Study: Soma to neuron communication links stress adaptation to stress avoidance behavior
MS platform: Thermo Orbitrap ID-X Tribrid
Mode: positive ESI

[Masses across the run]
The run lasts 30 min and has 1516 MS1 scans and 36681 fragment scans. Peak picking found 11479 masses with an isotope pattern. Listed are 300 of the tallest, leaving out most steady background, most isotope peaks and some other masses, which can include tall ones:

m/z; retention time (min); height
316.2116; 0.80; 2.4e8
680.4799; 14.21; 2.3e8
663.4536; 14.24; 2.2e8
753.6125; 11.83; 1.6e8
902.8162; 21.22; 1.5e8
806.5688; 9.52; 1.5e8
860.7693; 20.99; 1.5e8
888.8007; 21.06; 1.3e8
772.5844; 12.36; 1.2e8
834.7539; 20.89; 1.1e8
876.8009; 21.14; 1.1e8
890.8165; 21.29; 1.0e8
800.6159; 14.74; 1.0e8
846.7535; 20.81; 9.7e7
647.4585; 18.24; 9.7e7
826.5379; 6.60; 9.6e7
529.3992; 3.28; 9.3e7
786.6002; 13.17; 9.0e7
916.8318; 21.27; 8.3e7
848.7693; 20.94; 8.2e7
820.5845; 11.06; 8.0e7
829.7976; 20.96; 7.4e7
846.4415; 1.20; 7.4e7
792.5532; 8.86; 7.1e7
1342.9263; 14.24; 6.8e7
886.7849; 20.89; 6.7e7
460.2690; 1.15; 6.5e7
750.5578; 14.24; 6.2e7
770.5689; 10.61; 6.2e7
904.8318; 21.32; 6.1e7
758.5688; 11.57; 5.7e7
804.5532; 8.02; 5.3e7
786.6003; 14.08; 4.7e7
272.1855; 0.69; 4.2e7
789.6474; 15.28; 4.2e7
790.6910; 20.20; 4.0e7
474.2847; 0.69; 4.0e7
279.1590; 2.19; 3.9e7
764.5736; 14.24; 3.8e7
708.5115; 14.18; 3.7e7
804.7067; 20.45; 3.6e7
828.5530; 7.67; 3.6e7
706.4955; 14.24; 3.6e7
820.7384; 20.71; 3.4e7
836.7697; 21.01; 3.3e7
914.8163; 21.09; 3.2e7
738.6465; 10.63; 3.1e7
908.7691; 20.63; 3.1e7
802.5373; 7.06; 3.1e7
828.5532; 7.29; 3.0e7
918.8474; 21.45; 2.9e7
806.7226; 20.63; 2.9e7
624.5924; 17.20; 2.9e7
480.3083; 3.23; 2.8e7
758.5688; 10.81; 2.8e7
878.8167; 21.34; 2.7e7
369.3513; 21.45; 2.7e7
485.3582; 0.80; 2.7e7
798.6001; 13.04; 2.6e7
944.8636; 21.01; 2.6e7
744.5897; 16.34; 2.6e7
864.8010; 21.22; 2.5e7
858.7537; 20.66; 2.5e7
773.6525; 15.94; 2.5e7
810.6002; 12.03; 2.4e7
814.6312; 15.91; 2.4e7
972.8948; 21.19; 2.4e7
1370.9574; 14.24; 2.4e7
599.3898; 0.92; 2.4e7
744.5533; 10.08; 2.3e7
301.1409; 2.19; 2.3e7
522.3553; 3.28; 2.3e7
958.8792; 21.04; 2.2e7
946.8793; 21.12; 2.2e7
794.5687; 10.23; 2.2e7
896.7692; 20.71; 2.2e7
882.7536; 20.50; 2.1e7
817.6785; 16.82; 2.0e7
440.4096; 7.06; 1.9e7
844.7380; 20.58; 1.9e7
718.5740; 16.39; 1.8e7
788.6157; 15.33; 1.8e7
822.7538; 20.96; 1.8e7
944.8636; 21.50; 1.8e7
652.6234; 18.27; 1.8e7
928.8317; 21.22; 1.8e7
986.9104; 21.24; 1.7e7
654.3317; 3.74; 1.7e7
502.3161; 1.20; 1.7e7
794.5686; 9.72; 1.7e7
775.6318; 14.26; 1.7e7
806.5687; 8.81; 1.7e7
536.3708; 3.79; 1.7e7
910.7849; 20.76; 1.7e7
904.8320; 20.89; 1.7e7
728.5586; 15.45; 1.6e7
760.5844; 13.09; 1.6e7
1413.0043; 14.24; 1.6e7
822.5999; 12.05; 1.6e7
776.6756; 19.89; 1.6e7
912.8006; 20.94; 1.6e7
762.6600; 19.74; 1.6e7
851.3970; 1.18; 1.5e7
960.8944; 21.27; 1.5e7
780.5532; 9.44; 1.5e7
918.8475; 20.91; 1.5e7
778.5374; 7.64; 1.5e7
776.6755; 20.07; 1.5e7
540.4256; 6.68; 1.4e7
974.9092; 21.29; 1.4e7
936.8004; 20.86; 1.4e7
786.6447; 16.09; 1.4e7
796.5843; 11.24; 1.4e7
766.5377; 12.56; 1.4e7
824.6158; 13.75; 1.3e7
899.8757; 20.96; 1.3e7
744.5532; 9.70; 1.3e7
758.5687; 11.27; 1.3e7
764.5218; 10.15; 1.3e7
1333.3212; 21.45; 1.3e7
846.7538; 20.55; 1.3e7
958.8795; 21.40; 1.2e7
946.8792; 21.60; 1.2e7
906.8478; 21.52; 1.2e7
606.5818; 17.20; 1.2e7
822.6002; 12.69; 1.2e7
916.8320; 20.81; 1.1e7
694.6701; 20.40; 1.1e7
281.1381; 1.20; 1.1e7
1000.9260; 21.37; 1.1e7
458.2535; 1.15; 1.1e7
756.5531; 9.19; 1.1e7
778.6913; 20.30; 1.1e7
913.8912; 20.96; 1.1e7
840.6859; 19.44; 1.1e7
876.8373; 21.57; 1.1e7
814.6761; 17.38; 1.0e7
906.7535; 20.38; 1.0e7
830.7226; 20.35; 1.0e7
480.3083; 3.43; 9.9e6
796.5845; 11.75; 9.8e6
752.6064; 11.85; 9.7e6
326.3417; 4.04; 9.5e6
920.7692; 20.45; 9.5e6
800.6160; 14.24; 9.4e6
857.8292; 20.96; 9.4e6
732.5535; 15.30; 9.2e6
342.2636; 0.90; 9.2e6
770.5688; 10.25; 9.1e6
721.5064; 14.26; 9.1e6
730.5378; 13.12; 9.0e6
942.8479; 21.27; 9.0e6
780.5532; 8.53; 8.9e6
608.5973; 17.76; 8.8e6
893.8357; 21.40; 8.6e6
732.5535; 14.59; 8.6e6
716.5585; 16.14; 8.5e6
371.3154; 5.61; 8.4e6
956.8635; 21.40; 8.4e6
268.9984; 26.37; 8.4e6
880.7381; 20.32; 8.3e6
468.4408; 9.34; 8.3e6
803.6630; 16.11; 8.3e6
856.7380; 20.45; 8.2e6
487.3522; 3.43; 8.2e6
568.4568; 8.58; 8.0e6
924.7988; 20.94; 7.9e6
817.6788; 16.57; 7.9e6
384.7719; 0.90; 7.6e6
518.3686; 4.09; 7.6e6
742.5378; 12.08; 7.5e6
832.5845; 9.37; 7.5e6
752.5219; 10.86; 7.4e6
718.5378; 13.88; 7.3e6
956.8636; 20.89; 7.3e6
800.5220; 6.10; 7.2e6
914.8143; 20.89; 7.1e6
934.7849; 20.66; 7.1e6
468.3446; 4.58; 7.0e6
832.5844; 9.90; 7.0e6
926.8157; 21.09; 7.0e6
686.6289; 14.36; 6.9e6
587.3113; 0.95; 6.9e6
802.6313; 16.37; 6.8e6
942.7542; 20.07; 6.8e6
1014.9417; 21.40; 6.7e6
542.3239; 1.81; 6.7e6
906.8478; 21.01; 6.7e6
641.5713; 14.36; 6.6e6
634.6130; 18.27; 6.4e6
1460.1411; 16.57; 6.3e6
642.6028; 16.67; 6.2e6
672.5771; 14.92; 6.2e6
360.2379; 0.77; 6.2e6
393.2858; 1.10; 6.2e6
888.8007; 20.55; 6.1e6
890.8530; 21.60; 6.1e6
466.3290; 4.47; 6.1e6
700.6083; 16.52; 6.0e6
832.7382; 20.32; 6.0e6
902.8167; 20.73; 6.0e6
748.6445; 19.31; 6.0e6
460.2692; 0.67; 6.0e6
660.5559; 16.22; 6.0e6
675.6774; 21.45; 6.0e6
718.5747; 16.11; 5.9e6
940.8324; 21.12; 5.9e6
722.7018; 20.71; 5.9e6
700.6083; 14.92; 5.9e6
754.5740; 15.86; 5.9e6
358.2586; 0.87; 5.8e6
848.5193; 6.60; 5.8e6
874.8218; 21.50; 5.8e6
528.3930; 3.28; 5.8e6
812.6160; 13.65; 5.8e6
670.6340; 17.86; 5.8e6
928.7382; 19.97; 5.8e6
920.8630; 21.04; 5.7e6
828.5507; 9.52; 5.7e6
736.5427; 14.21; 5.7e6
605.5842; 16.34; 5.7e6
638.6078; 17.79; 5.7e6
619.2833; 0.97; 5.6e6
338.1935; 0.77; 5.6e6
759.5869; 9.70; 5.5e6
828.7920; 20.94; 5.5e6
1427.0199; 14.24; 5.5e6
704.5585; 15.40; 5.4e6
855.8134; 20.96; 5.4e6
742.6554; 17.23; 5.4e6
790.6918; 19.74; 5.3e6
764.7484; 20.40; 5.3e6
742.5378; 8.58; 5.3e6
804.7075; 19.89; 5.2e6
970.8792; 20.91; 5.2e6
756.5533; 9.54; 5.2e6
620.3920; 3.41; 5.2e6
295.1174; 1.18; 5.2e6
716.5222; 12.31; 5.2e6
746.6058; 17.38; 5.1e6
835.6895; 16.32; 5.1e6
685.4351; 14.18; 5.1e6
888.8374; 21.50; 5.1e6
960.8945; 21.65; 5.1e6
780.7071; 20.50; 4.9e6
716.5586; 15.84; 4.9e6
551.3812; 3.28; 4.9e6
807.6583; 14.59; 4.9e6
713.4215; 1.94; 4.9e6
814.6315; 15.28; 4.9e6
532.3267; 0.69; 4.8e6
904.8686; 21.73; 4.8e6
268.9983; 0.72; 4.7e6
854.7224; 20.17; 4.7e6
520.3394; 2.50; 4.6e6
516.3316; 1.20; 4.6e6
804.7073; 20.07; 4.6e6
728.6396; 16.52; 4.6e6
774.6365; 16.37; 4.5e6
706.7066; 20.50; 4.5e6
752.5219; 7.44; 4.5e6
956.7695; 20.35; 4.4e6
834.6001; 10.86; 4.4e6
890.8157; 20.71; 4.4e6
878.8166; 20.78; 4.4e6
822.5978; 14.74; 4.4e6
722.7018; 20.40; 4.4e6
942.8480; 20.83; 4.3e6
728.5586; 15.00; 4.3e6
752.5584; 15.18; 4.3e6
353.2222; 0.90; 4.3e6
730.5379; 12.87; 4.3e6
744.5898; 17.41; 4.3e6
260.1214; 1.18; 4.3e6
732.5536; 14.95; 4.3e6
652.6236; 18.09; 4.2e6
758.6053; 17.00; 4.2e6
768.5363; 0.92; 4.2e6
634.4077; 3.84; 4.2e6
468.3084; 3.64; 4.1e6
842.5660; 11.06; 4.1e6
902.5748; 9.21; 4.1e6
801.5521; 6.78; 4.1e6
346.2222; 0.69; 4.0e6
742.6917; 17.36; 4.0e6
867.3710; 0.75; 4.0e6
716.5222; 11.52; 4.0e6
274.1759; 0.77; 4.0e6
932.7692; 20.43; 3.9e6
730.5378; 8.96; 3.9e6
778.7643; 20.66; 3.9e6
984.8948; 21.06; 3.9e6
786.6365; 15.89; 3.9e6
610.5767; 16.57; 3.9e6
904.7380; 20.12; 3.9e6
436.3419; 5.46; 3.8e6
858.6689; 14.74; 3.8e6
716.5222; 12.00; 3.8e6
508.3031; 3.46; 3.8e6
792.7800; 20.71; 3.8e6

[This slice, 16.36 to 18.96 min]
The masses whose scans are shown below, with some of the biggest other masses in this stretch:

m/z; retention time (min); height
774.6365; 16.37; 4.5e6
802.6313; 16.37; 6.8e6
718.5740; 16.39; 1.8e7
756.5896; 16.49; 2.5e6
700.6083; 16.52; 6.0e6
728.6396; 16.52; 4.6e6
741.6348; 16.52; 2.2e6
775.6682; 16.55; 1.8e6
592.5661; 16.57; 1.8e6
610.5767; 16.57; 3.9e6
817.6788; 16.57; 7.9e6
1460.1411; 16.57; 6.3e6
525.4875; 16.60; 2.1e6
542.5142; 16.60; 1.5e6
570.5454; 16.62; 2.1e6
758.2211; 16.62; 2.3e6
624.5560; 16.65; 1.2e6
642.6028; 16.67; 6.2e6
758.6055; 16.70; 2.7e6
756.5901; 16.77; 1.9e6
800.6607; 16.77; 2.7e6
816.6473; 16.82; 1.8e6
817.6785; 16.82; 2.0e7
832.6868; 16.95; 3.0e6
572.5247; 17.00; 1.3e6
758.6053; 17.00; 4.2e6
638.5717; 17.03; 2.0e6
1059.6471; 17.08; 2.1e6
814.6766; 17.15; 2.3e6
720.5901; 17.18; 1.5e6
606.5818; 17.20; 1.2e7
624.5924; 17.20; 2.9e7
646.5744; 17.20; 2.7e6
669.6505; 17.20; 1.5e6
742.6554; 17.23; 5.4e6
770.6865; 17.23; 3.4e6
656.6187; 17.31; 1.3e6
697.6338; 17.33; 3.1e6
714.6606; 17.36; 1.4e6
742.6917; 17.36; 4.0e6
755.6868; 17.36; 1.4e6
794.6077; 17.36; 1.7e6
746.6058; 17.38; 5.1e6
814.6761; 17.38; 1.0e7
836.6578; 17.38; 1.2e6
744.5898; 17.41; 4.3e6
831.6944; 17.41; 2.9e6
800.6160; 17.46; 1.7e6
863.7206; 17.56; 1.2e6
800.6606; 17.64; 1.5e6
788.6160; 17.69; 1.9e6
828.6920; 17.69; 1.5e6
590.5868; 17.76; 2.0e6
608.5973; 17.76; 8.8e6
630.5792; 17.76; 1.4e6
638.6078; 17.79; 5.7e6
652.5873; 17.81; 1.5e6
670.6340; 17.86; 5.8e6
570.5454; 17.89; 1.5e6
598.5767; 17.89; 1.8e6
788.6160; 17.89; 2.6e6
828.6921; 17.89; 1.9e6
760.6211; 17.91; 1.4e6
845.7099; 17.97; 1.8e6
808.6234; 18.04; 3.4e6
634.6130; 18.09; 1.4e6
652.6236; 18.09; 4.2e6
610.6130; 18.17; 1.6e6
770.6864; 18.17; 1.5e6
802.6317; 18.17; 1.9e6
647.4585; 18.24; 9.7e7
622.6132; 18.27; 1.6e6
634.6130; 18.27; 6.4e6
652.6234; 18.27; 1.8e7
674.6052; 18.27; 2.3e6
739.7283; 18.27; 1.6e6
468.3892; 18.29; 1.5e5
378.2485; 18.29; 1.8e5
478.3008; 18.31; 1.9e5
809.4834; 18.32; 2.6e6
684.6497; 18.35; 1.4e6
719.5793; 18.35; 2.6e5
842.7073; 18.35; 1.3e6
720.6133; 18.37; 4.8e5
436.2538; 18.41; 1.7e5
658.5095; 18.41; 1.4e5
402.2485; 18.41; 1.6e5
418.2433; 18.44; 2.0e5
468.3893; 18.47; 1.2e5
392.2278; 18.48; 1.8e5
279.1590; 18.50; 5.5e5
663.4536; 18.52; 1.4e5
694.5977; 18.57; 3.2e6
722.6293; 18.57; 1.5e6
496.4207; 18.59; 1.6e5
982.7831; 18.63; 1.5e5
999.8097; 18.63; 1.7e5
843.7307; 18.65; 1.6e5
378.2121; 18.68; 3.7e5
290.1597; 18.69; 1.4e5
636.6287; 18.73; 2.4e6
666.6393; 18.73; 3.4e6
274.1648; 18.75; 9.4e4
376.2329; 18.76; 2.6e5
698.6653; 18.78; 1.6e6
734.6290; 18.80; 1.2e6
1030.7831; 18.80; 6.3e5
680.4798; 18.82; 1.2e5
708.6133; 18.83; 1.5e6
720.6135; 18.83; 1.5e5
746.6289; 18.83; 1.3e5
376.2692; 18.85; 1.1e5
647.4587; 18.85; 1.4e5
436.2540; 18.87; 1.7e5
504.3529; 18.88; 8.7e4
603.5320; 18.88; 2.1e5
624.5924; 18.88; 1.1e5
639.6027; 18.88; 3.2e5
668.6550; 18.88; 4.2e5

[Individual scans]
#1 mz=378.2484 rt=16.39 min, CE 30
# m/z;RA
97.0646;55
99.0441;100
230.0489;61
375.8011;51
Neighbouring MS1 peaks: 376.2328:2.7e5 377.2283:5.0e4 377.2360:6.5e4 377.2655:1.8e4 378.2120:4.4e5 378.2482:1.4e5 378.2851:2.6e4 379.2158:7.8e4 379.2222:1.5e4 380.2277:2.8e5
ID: Best ion formula, uncertain: C18H36NO7+. The spectrum may be mixed.
Peak formulas, by exact mass:
- 97.0646 C6H9O+
- 99.0441 C5H7O2+

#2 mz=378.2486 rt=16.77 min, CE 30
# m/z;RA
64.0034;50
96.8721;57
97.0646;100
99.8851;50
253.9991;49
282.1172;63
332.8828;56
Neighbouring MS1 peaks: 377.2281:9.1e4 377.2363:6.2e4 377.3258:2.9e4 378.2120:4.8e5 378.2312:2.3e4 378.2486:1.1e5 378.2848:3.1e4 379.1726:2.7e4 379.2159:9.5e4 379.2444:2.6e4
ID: Best ion formula, uncertain: C18H36NO7+. A better scan would help confirm this. Some main peaks are unassigned, so the spectrum may be mixed. The spectrum may be mixed.

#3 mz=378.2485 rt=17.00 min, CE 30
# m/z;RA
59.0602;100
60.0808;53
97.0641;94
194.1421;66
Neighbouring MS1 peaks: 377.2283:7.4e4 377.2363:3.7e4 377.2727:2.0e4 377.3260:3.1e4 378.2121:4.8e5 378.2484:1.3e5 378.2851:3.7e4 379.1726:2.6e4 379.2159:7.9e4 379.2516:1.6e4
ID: Best ion formula, uncertain: C18H36NO7+. A better scan would help confirm this. Some main peaks are unassigned, so the spectrum may be mixed. The spectrum may be mixed.

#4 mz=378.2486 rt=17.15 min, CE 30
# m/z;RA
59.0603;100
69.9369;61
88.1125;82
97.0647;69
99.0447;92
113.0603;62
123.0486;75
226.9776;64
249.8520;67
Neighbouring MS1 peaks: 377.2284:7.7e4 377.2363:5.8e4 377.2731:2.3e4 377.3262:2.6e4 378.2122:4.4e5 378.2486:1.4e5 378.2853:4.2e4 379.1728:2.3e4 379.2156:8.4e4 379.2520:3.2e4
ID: Best ion formula, uncertain: C18H36NO7+. A better scan would help confirm this. Some main peaks are unassigned, so the spectrum may be mixed. The spectrum may be mixed.

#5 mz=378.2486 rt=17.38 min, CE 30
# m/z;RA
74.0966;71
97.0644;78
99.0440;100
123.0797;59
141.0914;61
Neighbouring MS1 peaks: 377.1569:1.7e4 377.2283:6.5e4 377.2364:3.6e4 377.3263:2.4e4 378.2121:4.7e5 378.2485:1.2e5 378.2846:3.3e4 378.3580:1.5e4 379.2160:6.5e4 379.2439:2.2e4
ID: Best ion formula, uncertain: C18H36NO7+. The spectrum may be mixed.
Peak formulas, by exact mass:
- 74.0966 C4H12N+
- 97.0644 C6H9O+
- 99.0440 C5H7O2+
- 123.0797 C8H11O+
- 141.0914 C8H13O2+

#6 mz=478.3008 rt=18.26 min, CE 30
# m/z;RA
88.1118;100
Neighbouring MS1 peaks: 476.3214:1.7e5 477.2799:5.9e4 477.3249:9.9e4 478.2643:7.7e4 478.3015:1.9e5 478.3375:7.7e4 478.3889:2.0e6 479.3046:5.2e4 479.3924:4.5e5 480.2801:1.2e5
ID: Fragments with one fitting formula: 88.1118 C5H14N+. Ranked ion formulas (unconfirmed): C23H44NO9+, score 0.75. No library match. The spectrum may be mixed.

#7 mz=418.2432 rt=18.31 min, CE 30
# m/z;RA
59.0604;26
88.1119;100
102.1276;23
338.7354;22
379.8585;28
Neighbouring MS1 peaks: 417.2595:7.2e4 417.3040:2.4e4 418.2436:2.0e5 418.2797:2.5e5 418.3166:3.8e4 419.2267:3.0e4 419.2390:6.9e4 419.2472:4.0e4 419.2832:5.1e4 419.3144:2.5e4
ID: Fragments with one fitting formula: 102.1276 C6H16N+, 88.1119 C5H14N+, 59.0604 C2H7N2+. No formula scored well. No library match. The spectrum may be mixed.

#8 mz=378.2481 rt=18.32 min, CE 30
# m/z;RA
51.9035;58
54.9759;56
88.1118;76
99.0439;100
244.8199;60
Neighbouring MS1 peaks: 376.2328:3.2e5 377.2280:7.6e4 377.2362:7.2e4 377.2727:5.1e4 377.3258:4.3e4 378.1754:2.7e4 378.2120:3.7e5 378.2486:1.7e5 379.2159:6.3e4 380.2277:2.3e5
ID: Best ion formula, uncertain: C18H36NO7+. A better scan would help confirm this. The spectrum may be mixed.
Peak formulas, by exact mass:
- 88.1118 C5H14N+
- 99.0439 C5H7O2+

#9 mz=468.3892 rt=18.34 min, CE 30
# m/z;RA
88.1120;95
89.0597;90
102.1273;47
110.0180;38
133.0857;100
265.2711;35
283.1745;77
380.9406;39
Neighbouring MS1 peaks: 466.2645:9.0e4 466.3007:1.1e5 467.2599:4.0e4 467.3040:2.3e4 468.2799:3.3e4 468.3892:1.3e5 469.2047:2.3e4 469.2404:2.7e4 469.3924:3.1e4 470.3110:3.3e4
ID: Best ion formula, uncertain: C24H54NO7+.
Peak formulas, by exact mass:
- 283.1745 C12H27O7+

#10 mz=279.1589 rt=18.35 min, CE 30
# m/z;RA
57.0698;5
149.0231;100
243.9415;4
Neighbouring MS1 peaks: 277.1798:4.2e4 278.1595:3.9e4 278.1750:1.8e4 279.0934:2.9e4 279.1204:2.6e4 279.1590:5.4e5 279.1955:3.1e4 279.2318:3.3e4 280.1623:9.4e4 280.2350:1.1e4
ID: Tentatively Dibutyl phthalate, CCCCOC(=O)c1ccccc1C(=O)OCCCC or a related isomer (C16H22O4, [M+H]+). Class: Benzene and substituted derivatives.
Peak formulas, by exact mass:
- 57.0698 C4H9+
- 149.0231 C8H5O3+
Ranked candidates for C16H22O4 [M+H]+:
- Dibutyl phthalate, CCCCOC(=O)c1ccccc1C(=O)OCCCC, p=32%
- Diisobutyl phthalate, CC(C)COC(=O)c1ccccc1C(=O)OCC(C)C, p=9%
- Octyl hydrogen phthalate, CCCCCCCCOC(=O)c1ccccc1C(=O)O, p=6%
- 2-(2-methylheptoxycarbonyl)benzoic acid, CCCCCC(C)COC(=O)c1ccccc1C(=O)O, p=3%
- something else, p=50%

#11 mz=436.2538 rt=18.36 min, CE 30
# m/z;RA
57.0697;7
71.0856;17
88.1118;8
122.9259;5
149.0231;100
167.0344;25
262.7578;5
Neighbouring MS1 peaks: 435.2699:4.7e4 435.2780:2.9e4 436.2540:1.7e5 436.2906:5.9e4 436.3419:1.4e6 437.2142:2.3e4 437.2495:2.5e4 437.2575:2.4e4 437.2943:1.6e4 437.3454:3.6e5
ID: Fragments with one fitting formula: 88.1118 C5H14N+, 71.0856 C5H11+, 57.0697 C4H9+. No formula scored well. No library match. The spectrum may be mixed.

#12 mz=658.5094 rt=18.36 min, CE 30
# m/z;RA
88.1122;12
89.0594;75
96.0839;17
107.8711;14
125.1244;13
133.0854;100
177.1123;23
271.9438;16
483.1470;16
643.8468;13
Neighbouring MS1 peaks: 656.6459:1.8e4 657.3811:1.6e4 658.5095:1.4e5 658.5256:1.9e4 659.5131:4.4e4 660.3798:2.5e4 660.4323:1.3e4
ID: Best ion formula, uncertain: C33H72NO11+. Class: Organooxygen compounds.
Peak formulas, by exact mass:
- 89.0594 C4H9O2+
- 133.0854 C6H13O3+
- 177.1123 C8H17O4+
Ranked candidates for C33H68O11 [M+NH4]+:
- C13-Alcohol-10-ethoxylate, CCCCCCCCCCCCCOCCOCCOCCOCCOCCOCCOCCOCCOCCOCCO, p=15%
- something else, p=85%

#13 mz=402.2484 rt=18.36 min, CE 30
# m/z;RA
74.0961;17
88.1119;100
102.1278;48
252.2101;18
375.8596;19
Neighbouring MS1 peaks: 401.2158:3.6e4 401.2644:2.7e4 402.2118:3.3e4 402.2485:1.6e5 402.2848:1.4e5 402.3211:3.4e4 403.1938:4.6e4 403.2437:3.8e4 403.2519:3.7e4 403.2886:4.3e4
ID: Best ion formula, uncertain: C20H36NO7+. This ion alone may not settle the call. The spectrum may be mixed.
Peak formulas, by exact mass:
- 74.0961 C4H12N+
- 88.1119 C5H14N+
- 102.1278 C6H16N+

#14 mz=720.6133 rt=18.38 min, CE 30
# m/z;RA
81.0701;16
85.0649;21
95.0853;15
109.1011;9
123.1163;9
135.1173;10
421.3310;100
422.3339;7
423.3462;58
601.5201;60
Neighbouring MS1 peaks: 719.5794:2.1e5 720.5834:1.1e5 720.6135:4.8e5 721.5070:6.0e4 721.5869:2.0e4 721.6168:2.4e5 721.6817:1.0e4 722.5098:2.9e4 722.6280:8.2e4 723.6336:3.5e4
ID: Ion formula C44H82NO6+; adduct and structure open. Class: Glycerolipids.
Peak formulas, by exact mass:
- 81.0701 C6H9+
- 85.0649 C5H9O+
- 95.0853 C7H11+
- 109.1011 C8H13+
- 123.1163 C9H15+
- 135.1173 C10H15+
- 421.3310 C26H45O4+
- 423.3462 C26H47O4+
- 601.5201 C42H67NO+•

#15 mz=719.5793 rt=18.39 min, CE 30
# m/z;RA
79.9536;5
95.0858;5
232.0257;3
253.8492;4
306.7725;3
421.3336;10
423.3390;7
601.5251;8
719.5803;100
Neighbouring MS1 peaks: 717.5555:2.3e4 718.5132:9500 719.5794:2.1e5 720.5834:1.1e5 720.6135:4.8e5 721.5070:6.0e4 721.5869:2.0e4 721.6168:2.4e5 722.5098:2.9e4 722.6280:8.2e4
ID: Ion formula C42H80NaO7+; adduct and structure open. This ion alone may not settle the call.

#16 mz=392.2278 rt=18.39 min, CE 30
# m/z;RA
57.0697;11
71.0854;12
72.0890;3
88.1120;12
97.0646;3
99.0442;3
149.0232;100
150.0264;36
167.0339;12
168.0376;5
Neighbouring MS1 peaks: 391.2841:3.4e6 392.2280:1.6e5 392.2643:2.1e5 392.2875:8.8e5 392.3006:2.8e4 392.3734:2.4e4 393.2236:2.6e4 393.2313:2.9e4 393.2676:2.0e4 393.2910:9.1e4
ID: Best ion formula, uncertain: C18H34NO8+. This ion alone may not settle the call. The spectrum may be mixed.
Peak formulas, by exact mass:
- 57.0697 C4H9+
- 71.0854 C5H11+
- 88.1120 C5H14N+
- 149.0232 C8H5O3+
- 167.0339 C8H7O4+

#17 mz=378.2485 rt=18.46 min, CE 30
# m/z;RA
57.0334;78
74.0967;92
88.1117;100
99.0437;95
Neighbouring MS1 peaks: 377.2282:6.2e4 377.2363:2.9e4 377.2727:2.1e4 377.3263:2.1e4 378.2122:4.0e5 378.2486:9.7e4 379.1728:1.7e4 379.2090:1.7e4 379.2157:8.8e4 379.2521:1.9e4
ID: Ion formula C18H36NO7+; adduct and structure open. A better scan would help confirm this. The spectrum may be mixed.
Peak formulas, by exact mass:
- 57.0334 C3H5O+
- 74.0967 C4H12N+
- 88.1117 C5H14N+
- 99.0437 C5H7O2+

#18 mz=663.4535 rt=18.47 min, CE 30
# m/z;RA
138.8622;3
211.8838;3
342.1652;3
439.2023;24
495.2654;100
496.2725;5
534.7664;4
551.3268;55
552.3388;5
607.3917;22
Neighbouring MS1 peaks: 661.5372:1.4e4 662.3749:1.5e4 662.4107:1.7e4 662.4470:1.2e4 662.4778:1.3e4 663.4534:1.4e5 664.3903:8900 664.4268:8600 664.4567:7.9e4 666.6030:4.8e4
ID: [M+H]+ of C42H63O4P, probably Tris(2,4-di-tert-butylphenyl)phosphate, CC(C)(C)c1ccc(OP(=O)(Oc2ccc(C(C)(C)C)cc2C(C)(C)C)Oc2ccc(C(C)(C)C)cc2C(C)(C)C)c(C(C)(C)C)c1. Class: Organic phosphoric acids and derivatives.
Peak formulas, by exact mass:
- 439.2023 C26H32O4P+
- 495.2654 C30H40O4P+
- 551.3268 C34H48O4P+
- 607.3917 C38H56O4P+ (C4H8 lost)
Ranked candidates for C42H63O4P [M+H]+:
- Tris(2,4-di-tert-butylphenyl)phosphate, CC(C)(C)c1ccc(OP(=O)(Oc2ccc(C(C)(C)C)cc2C(C)(C)C)Oc2ccc(C(C)(C)C)cc2C(C)(C)C)c(C(C)(C)C)c1, p=81%
- something else, p=19%

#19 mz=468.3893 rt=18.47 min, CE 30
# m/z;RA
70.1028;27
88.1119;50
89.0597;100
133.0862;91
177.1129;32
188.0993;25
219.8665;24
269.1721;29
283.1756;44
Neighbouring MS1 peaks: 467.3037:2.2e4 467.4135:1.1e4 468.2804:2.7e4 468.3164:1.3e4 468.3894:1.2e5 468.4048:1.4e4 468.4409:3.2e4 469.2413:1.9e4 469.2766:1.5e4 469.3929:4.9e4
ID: Best ion formula, uncertain: C24H54NO7+. Class: Organooxygen compounds. The spectrum may be mixed.
Peak formulas, by exact mass:
- 283.1756 C12H27O7+

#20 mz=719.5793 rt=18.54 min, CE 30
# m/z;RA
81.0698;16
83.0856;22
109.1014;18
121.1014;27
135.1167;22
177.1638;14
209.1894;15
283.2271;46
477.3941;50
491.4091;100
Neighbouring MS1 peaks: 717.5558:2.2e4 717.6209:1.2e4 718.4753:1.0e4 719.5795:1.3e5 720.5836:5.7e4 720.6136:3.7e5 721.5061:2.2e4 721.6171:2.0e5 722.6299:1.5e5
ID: C42H80NaO7+; most likely C42H80O7 as [M+Na]+. No structure assigned. This ion alone may not settle the call.
Peak formulas, by exact mass:
- 81.0698 C6H9+
- 83.0856 C6H11+
- 109.1014 C8H13+
- 121.1014 C9H13+
- 135.1167 C10H15+
- 177.1638 C13H21+
- 209.1894 C14H25O+
- 283.2271 C17H31O3+
- 477.3941 C30H53O4+
- 491.4091 C31H55O4+

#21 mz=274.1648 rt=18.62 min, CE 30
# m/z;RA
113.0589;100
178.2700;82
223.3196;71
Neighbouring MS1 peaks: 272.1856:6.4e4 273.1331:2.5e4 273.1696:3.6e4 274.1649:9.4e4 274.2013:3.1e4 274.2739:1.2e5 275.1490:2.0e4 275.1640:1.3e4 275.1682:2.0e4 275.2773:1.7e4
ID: Best ion formula, uncertain: C13H24NO5+. A better scan would help confirm this. The spectrum may be mixed.

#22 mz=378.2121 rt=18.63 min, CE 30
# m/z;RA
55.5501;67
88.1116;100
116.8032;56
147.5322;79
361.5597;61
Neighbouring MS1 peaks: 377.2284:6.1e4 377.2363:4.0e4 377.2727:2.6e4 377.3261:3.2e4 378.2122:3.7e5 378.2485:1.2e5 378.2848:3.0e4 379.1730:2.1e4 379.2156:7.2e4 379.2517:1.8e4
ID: Best ion formula, uncertain: C17H32NO8+. A better scan would help confirm this. Some main peaks are unassigned, so the spectrum may be mixed.

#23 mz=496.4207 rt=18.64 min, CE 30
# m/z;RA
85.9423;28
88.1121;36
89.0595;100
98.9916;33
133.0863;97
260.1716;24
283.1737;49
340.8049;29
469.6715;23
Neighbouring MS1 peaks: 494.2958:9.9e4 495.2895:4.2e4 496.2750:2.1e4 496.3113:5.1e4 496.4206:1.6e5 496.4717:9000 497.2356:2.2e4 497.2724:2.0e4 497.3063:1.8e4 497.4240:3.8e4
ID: Best ion formula, uncertain: C26H58NO7+.
Peak formulas, by exact mass:
- 283.1737 C12H27O7+

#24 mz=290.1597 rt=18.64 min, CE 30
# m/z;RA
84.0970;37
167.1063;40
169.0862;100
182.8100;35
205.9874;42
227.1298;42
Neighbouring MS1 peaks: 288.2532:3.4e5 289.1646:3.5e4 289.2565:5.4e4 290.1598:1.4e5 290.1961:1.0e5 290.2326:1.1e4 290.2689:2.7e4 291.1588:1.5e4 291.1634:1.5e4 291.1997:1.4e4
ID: Ion formula C13H24NO6+; adduct and structure open. A better scan would help confirm this. The spectrum may be mixed.

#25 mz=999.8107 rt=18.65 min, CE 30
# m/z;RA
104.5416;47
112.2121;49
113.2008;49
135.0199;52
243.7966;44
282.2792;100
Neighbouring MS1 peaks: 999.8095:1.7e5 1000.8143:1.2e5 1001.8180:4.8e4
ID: Best ion formula, uncertain: C57H112N2O9P+. This ion alone may not settle the call. Some main peaks are unassigned, so the spectrum may be mixed.

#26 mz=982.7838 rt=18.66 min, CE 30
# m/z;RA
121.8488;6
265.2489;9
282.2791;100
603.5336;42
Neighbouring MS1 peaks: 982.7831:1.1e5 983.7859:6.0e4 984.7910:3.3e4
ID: C57H109NO9P+; most likely C57H108NO9P as [M+H]+. No structure assigned. Class: Glycerophospholipids.
Peak formulas, by exact mass:
- 282.2791 C18H36NO+
- 603.5336 C39H71O4+
Ranked candidates for C57H108NO9P [M+H]+:
- CCCCCCCCC=CCCCCCCCC(=O)OCC(COP(=O)(O)OCCNC(=O)CCCCCCCCCCCCCCC)OC(=O)CCCCCCCC=CCCCCCCCC, p=26%
- CCCCCCC=CCCCCCCCCCC(=O)OCC(COP(=O)(O)OCCNC(=O)CCCCCCCCCCCCCCC)OC(=O)CCCCCCCCCC=CCCCCCC, p=3%
- CCCCCCC=CCCCCCCCCCC(=O)OCC(COP(=O)(O)OCCNC(=O)CCCCCCCCCCCCCCC)OC(=O)CCCCCCCC=CCCCCCCCC, p=3%
- something else, p=68%

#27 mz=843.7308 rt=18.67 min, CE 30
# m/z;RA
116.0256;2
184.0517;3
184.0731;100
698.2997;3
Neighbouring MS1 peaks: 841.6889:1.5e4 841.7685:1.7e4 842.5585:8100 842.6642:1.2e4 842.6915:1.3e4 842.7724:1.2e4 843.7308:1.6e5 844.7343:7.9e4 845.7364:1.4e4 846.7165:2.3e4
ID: Probably SM 44:1;O2, C49H99N2O6P, as [M+H]+.
Peak formulas, by exact mass:
- 184.0731 C5H15NO4P+

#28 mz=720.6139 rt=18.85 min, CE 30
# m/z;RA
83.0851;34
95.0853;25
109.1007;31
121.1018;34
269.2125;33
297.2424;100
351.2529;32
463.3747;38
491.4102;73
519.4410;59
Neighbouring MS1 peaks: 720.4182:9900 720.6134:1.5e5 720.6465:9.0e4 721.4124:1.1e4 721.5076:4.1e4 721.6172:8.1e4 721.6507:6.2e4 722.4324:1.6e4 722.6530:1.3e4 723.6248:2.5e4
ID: triacylglycerol; TG 41:3; C44H78O6; [M+NH4]+.
Peak formulas, by exact mass:
- 83.0851 C6H11+
- 95.0853 C7H11+
- 109.1007 C8H13+
- 121.1018 C9H13+
- 269.2125 C19H27N+•
- 297.2424 C18H33O3+
- 351.2529 C21H35O4+
- 519.4410 C33H59O4+

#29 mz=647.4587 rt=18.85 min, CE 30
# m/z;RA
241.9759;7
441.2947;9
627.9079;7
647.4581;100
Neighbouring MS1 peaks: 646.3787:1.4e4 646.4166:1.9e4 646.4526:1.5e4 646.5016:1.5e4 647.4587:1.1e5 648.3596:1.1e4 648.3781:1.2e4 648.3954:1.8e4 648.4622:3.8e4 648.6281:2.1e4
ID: Best ion formula, uncertain: C42H64O3P+. A better scan would help confirm this.

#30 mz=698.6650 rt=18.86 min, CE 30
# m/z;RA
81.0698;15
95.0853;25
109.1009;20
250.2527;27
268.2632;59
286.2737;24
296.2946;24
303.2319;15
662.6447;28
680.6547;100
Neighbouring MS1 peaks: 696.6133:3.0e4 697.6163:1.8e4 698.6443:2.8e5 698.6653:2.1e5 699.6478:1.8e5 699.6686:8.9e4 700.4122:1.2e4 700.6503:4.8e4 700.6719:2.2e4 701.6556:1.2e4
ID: C43H88NO5+; most likely C43H87NO5 as [M+H]+. No structure assigned. Class: Sphingolipids. The spectrum may be mixed.
Peak formulas, by exact mass:
- 81.0698 C6H9+
- 95.0853 C7H11+
- 109.1009 C8H13+
- 250.2527 C17H32N+
- 268.2632 C17H34NO+
- 286.2737 C17H36NO2+
- 296.2946 C19H38NO+
- 303.2319 C20H31O2+
- 662.6447 C43H84NO3+ (2 H2O lost)
- 680.6547 C43H86NO4+ (H2O lost)

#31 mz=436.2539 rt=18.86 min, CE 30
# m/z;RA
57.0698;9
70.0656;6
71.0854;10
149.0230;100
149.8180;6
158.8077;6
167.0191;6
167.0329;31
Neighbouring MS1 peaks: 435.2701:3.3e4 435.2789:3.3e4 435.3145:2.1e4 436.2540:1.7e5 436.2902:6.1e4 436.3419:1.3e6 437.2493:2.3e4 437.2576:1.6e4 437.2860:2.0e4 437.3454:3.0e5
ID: Fragments with one fitting formula: 71.0854 C5H11+, 57.0698 C4H9+. No formula scored well. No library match. The spectrum may be mixed.

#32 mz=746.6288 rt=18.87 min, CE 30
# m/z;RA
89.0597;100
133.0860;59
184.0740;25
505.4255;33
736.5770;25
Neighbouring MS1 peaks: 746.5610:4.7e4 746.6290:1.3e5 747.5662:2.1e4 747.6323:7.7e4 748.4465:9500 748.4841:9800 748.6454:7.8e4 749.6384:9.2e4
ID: C46H84NO6+; most likely C46H80O6 as [M+NH4]+. No structure assigned.
Peak formulas, by exact mass:
- 505.4255 C32H57O4+

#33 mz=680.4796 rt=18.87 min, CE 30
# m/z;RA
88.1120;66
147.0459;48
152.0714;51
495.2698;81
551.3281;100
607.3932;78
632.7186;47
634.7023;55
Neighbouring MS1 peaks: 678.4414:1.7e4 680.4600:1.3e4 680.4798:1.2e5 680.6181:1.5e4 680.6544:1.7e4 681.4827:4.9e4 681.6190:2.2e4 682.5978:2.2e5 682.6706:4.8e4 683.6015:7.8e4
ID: Ion formula C42H67NO4P+; adduct and structure open. This ion alone may not settle the call.

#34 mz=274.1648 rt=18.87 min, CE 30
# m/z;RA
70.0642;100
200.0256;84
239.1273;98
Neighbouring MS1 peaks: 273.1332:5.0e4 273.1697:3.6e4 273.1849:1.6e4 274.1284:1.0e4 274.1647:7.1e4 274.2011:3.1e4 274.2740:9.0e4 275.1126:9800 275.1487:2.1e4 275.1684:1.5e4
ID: Best ion formula, uncertain: C13H24NO5+. A better scan would help confirm this. The spectrum may be mixed.
Peak formulas, by exact mass:
- 70.0642 C4H8N+
- 239.1273 C13H19O4+ (H2O + NH3 lost)

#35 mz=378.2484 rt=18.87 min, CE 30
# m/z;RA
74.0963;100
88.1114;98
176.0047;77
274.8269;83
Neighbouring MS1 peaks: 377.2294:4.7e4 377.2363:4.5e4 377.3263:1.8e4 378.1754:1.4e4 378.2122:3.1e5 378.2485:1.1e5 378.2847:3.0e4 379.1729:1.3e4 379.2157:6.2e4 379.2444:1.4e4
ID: Best ion formula, uncertain: C18H36NO7+. A better scan would help confirm this. The spectrum may be mixed.
Peak formulas, by exact mass:
- 74.0963 C4H12N+
- 88.1114 C5H14N+

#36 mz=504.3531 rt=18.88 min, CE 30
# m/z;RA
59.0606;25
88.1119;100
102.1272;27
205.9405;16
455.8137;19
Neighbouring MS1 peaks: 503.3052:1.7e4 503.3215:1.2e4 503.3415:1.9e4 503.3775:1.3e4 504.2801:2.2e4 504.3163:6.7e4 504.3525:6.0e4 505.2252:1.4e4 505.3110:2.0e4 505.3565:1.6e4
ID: Fragments with one fitting formula: 102.1272 C6H16N+, 88.1119 C5H14N+, 59.0606 C2H7N2+. No formula scored well. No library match. The spectrum may be mixed.

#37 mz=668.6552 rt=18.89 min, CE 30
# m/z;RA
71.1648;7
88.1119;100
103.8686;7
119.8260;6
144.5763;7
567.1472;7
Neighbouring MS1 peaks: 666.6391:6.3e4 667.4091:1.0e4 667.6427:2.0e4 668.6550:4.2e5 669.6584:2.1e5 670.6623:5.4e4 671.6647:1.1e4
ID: Best ion formula, uncertain: C42H86NO4+.

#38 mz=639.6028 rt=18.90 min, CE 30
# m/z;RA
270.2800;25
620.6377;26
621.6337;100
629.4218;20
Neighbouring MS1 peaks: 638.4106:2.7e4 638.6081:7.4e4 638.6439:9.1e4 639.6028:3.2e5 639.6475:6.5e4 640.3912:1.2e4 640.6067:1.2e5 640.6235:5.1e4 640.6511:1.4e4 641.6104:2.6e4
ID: Reads as inorganic or metal-containing ion.

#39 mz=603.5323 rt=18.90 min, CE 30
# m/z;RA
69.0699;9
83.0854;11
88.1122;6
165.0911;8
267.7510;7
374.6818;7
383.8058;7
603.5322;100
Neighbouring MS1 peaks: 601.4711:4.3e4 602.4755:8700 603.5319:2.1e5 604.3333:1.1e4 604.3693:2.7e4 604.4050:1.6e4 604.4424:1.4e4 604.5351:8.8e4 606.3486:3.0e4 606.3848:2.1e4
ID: Best ion formula, uncertain: C37H72NaO4+. This ion alone may not settle the call.
Peak formulas, by exact mass:
- 69.0699 C5H9+
- 83.0854 C6H11+
- 165.0911 C10H13O2+
- 603.5322 C37H72NaO4+ precursor

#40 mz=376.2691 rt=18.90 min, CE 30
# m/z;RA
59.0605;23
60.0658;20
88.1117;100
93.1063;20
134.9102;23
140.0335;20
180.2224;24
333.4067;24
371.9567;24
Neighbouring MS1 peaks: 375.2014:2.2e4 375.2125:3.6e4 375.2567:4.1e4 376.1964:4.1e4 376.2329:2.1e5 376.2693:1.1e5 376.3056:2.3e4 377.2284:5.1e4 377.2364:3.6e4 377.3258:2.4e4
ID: Best ion formula, uncertain: C19H38NO6+. A better scan would help confirm this. Some main peaks are unassigned, so the spectrum may be mixed. The spectrum may be mixed.

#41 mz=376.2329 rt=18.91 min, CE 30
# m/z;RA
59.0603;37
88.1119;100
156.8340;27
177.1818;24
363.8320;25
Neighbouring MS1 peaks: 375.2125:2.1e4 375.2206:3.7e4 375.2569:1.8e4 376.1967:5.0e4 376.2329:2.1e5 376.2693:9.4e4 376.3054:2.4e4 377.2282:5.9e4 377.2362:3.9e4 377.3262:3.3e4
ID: Best ion formula, uncertain: C18H34NO7+. This ion alone may not settle the call. Some main peaks are unassigned, so the spectrum may be mixed.

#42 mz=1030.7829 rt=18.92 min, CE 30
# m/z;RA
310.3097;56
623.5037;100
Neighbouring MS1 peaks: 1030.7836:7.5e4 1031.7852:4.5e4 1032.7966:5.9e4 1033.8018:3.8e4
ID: C61H109NO9P+; most likely C61H108NO9P as [M+H]+. No structure assigned. Class: Glycerophospholipids. A better scan would help confirm this.
Peak formulas, by exact mass:
- 310.3097 C20H40NO+
- 623.5037 C41H67O4+
Ranked candidates for C61H108NO9P [M+H]+:
- CCC=CCC=CCC=CCC=CCC=CCCCC(=O)OC(COC(=O)CCCCC=CCCCCCCCCCCC)COP(=O)(O)OCCNC(=O)CCCCCCCCCCCCCCCCC, p=12%
- CCC=CCC=CCC=CCC=CCC=CCCCC(=O)OCC(COP(=O)(O)OCCNC(=O)CCCCCCCCCCCCCCCCC)OC(=O)CCCCCCCC=CCCCCCCCC, p=5%
- CCC=CCC=CCC=CCC=CCC=CCCCC(=O)OCC(COP(=O)(O)OCCNC(=O)CCCCCCCCCCCCCCCCC)OC(=O)CCCCCCCCCC=CCCCCCC, p=5%
- CCC=CCC=CCC=CCC=CCC=CCCCC(=O)OC(COC(=O)CCCCCCCC=CCCCCCCCC)COP(=O)(O)OCCNC(=O)CCCCCCCCCCCCCCCCC, p=5%
- CCC=CCC=CCC=CCC=CCC=CCCCC(=O)OCC(COP(=O)(O)OCCNC(=O)CCCCCCCCCCCCCCCCC)OC(=O)CCCCC=CCCCCCCCCCCC, p=4%
- something else, p=69%

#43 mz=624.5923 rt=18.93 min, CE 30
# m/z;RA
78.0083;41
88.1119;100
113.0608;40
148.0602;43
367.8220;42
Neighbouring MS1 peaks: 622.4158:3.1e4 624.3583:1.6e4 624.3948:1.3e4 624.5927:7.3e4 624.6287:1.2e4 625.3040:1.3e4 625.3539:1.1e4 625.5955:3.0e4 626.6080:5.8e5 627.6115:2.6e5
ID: Ion formula C39H78NO4+; adduct and structure open.

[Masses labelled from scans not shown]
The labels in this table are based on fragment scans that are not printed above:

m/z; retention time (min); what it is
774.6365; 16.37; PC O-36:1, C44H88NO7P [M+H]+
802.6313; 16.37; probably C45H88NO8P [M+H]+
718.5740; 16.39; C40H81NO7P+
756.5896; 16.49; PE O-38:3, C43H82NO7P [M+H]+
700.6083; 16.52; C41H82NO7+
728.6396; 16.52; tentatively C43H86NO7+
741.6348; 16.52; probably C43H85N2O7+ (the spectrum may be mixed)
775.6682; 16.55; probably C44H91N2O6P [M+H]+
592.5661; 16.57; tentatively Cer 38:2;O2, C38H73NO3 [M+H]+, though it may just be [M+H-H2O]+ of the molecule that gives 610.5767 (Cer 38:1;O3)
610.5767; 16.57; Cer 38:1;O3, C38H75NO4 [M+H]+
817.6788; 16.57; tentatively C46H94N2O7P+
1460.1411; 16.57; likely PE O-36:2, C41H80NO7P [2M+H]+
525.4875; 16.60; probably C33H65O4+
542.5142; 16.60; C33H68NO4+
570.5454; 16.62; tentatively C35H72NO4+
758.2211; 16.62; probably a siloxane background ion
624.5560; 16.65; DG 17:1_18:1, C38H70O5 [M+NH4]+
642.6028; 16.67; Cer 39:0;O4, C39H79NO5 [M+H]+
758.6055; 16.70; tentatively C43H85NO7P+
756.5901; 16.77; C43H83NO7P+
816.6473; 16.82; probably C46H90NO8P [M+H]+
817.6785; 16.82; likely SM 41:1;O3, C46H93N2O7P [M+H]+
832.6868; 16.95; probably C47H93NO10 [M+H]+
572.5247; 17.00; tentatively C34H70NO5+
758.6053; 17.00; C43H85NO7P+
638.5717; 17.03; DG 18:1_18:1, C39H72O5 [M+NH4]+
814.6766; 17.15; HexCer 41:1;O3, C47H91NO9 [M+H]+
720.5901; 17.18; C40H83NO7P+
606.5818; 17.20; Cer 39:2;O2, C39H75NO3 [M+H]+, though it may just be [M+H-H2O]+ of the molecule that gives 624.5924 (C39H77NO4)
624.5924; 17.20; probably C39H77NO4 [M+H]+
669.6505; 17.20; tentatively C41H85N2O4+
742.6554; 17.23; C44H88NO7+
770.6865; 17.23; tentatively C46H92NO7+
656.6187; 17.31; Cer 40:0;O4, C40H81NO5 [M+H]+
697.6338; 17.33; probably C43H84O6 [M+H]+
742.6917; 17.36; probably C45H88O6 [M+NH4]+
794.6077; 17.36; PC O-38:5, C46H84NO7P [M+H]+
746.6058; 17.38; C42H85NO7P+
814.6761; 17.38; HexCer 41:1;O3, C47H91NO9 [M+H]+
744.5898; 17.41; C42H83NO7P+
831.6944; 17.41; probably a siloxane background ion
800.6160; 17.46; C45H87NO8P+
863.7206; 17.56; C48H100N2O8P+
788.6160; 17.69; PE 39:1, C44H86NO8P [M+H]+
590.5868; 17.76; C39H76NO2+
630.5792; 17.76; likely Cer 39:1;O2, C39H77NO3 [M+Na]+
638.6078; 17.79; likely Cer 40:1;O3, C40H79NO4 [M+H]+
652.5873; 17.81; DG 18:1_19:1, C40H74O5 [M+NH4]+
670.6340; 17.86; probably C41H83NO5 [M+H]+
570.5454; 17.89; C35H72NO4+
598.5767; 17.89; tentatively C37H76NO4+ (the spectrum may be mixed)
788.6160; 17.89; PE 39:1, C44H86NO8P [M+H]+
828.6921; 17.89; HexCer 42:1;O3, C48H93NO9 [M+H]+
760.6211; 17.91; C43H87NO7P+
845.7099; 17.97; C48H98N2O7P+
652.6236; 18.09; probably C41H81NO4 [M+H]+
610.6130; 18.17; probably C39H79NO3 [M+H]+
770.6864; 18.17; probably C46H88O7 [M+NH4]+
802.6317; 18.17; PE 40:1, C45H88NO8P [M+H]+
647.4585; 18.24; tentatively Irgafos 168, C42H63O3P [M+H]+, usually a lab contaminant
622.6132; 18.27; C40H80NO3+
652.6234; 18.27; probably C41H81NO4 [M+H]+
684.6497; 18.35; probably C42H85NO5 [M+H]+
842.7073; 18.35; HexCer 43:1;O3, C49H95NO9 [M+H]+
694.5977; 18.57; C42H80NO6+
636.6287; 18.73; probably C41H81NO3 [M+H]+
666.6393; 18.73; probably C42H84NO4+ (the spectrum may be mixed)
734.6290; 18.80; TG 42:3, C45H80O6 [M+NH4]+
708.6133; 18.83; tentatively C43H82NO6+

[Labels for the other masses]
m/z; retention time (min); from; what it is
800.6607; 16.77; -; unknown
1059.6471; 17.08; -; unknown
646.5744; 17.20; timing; probably [M+Na]+ of the molecule that gives 624.5924 (C39H77NO4)
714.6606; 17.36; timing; probably [M+NH4]+ of the molecule that gives 697.6338 (C43H84O6)
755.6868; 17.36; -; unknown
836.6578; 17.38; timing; probably [M+Na]+ of the molecule that gives 814.6761 (HexCer 41:1;O3)
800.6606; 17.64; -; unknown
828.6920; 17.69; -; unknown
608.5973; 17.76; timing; probably [M+H]+ of the molecule that gives 630.5792 (likely Cer 39:1;O2)
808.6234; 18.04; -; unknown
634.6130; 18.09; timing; probably [M+H-H2O]+ of the molecule that gives 652.6236 (C41H81NO4)
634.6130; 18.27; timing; probably [M+H-H2O]+ of the molecule that gives 652.6234 (C41H81NO4)
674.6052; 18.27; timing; probably [M+Na]+ of the molecule that gives 652.6234 (C41H81NO4)
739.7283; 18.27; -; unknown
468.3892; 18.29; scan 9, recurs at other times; tentatively C24H54NO7+ (perhaps background, or a peak's tail)
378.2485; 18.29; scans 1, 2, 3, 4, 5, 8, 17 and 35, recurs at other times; tentatively C18H36NO7+ (the spectrum may be mixed) (perhaps background, or a peak's tail)
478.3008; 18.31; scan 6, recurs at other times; unknown (perhaps background, or a peak's tail)
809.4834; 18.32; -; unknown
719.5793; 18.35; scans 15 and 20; probably C42H80O7 [M+Na]+
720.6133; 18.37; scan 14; C44H82NO6+
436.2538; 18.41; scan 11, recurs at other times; unknown (perhaps background, or a peak's tail)
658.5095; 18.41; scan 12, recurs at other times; tentatively C33H72NO11+ (perhaps background, or a peak's tail)
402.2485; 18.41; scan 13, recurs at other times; tentatively C20H36NO7+ (the spectrum may be mixed) (perhaps background, or a peak's tail)
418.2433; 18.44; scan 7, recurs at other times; unknown (perhaps background, or a peak's tail)
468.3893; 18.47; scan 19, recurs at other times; tentatively C24H54NO7+ (the spectrum may be mixed) (perhaps background, or a peak's tail)
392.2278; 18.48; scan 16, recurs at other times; tentatively C18H34NO8+ (the spectrum may be mixed) (perhaps background, or a peak's tail)
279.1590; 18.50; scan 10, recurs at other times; tentatively Dibutyl phthalate or an isomer, C16H22O4 [M+H]+, usually a lab contaminant (perhaps background, or a peak's tail)
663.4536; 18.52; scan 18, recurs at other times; likely Tris(2,4-di-tert-butylphenyl)phosphate, C42H63O4P [M+H]+, usually a lab contaminant (perhaps background, or a peak's tail)
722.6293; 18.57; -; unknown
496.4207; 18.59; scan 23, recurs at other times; tentatively C26H58NO7+ (perhaps background, or a peak's tail)
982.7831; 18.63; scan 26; probably C57H108NO9P [M+H]+
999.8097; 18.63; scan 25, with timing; probably [M+NH4]+ of the molecule that gives 982.7831 (C57H108NO9P)
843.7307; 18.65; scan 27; likely SM 44:1;O2, C49H99N2O6P [M+H]+
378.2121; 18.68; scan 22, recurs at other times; tentatively C17H32NO8+ (the spectrum may be mixed) (perhaps background, or a peak's tail)
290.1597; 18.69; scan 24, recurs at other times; probably C13H24NO6+ (the spectrum may be mixed) (perhaps background, or a peak's tail)
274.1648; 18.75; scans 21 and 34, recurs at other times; tentatively C13H24NO5+ (the spectrum may be mixed) (perhaps background, or a peak's tail)
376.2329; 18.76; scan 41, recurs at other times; tentatively C18H34NO7+ (the spectrum may be mixed) (perhaps background, or a peak's tail)
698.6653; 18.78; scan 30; probably C43H87NO5 [M+H]+ (the spectrum may be mixed)
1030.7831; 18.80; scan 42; probably C61H108NO9P [M+H]+
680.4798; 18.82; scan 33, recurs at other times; probably C42H67NO4P+ (perhaps background, or a peak's tail)
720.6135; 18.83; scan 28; TG 41:3, C44H78O6 [M+NH4]+
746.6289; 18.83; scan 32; probably C46H80O6 [M+NH4]+
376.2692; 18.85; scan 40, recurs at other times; tentatively C19H38NO6+ (the spectrum may be mixed) (perhaps background, or a peak's tail)
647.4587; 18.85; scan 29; tentatively C42H64O3P+
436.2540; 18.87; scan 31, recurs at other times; unknown (perhaps background, or a peak's tail)
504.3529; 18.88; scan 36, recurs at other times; unknown (perhaps background, or a peak's tail)
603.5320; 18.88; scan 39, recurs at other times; tentatively C37H72NaO4+ (perhaps background, or a peak's tail)
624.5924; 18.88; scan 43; C39H78NO4+
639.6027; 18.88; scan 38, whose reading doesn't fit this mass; unknown
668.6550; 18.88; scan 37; tentatively C42H86NO4+

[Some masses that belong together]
- At 17.20 min, 2 masses probably come from one molecule, C39H77NO4: 624.5924 [M+H]+ and 646.5744 [M+Na]+.
- At 17.33 min, 2 masses probably come from one molecule, C43H84O6: 697.6338 [M+H]+ and 714.6606 [M+NH4]+.
- At 17.38 min, 2 masses probably come from one molecule, HexCer 41:1;O3 (C47H91NO9): 814.6761 [M+H]+ and 836.6578 [M+Na]+.
- At 17.76 min, 2 masses probably come from one molecule, likely Cer 39:1;O2 (C39H77NO3): 630.5792 [M+Na]+ and 608.5973 [M+H]+.
- At 18.09 min, 2 masses probably come from one molecule, C41H81NO4: 652.6236 [M+H]+ and 634.6130 [M+H-H2O]+.
- At 18.27 min, 3 masses probably come from one molecule, C41H81NO4: 652.6234 [M+H]+, 674.6052 [M+Na]+ and 634.6130 [M+H-H2O]+.
- At 18.63 min, 2 masses probably come from one molecule, C57H108NO9P: 982.7831 [M+H]+ and 999.8097 [M+NH4]+.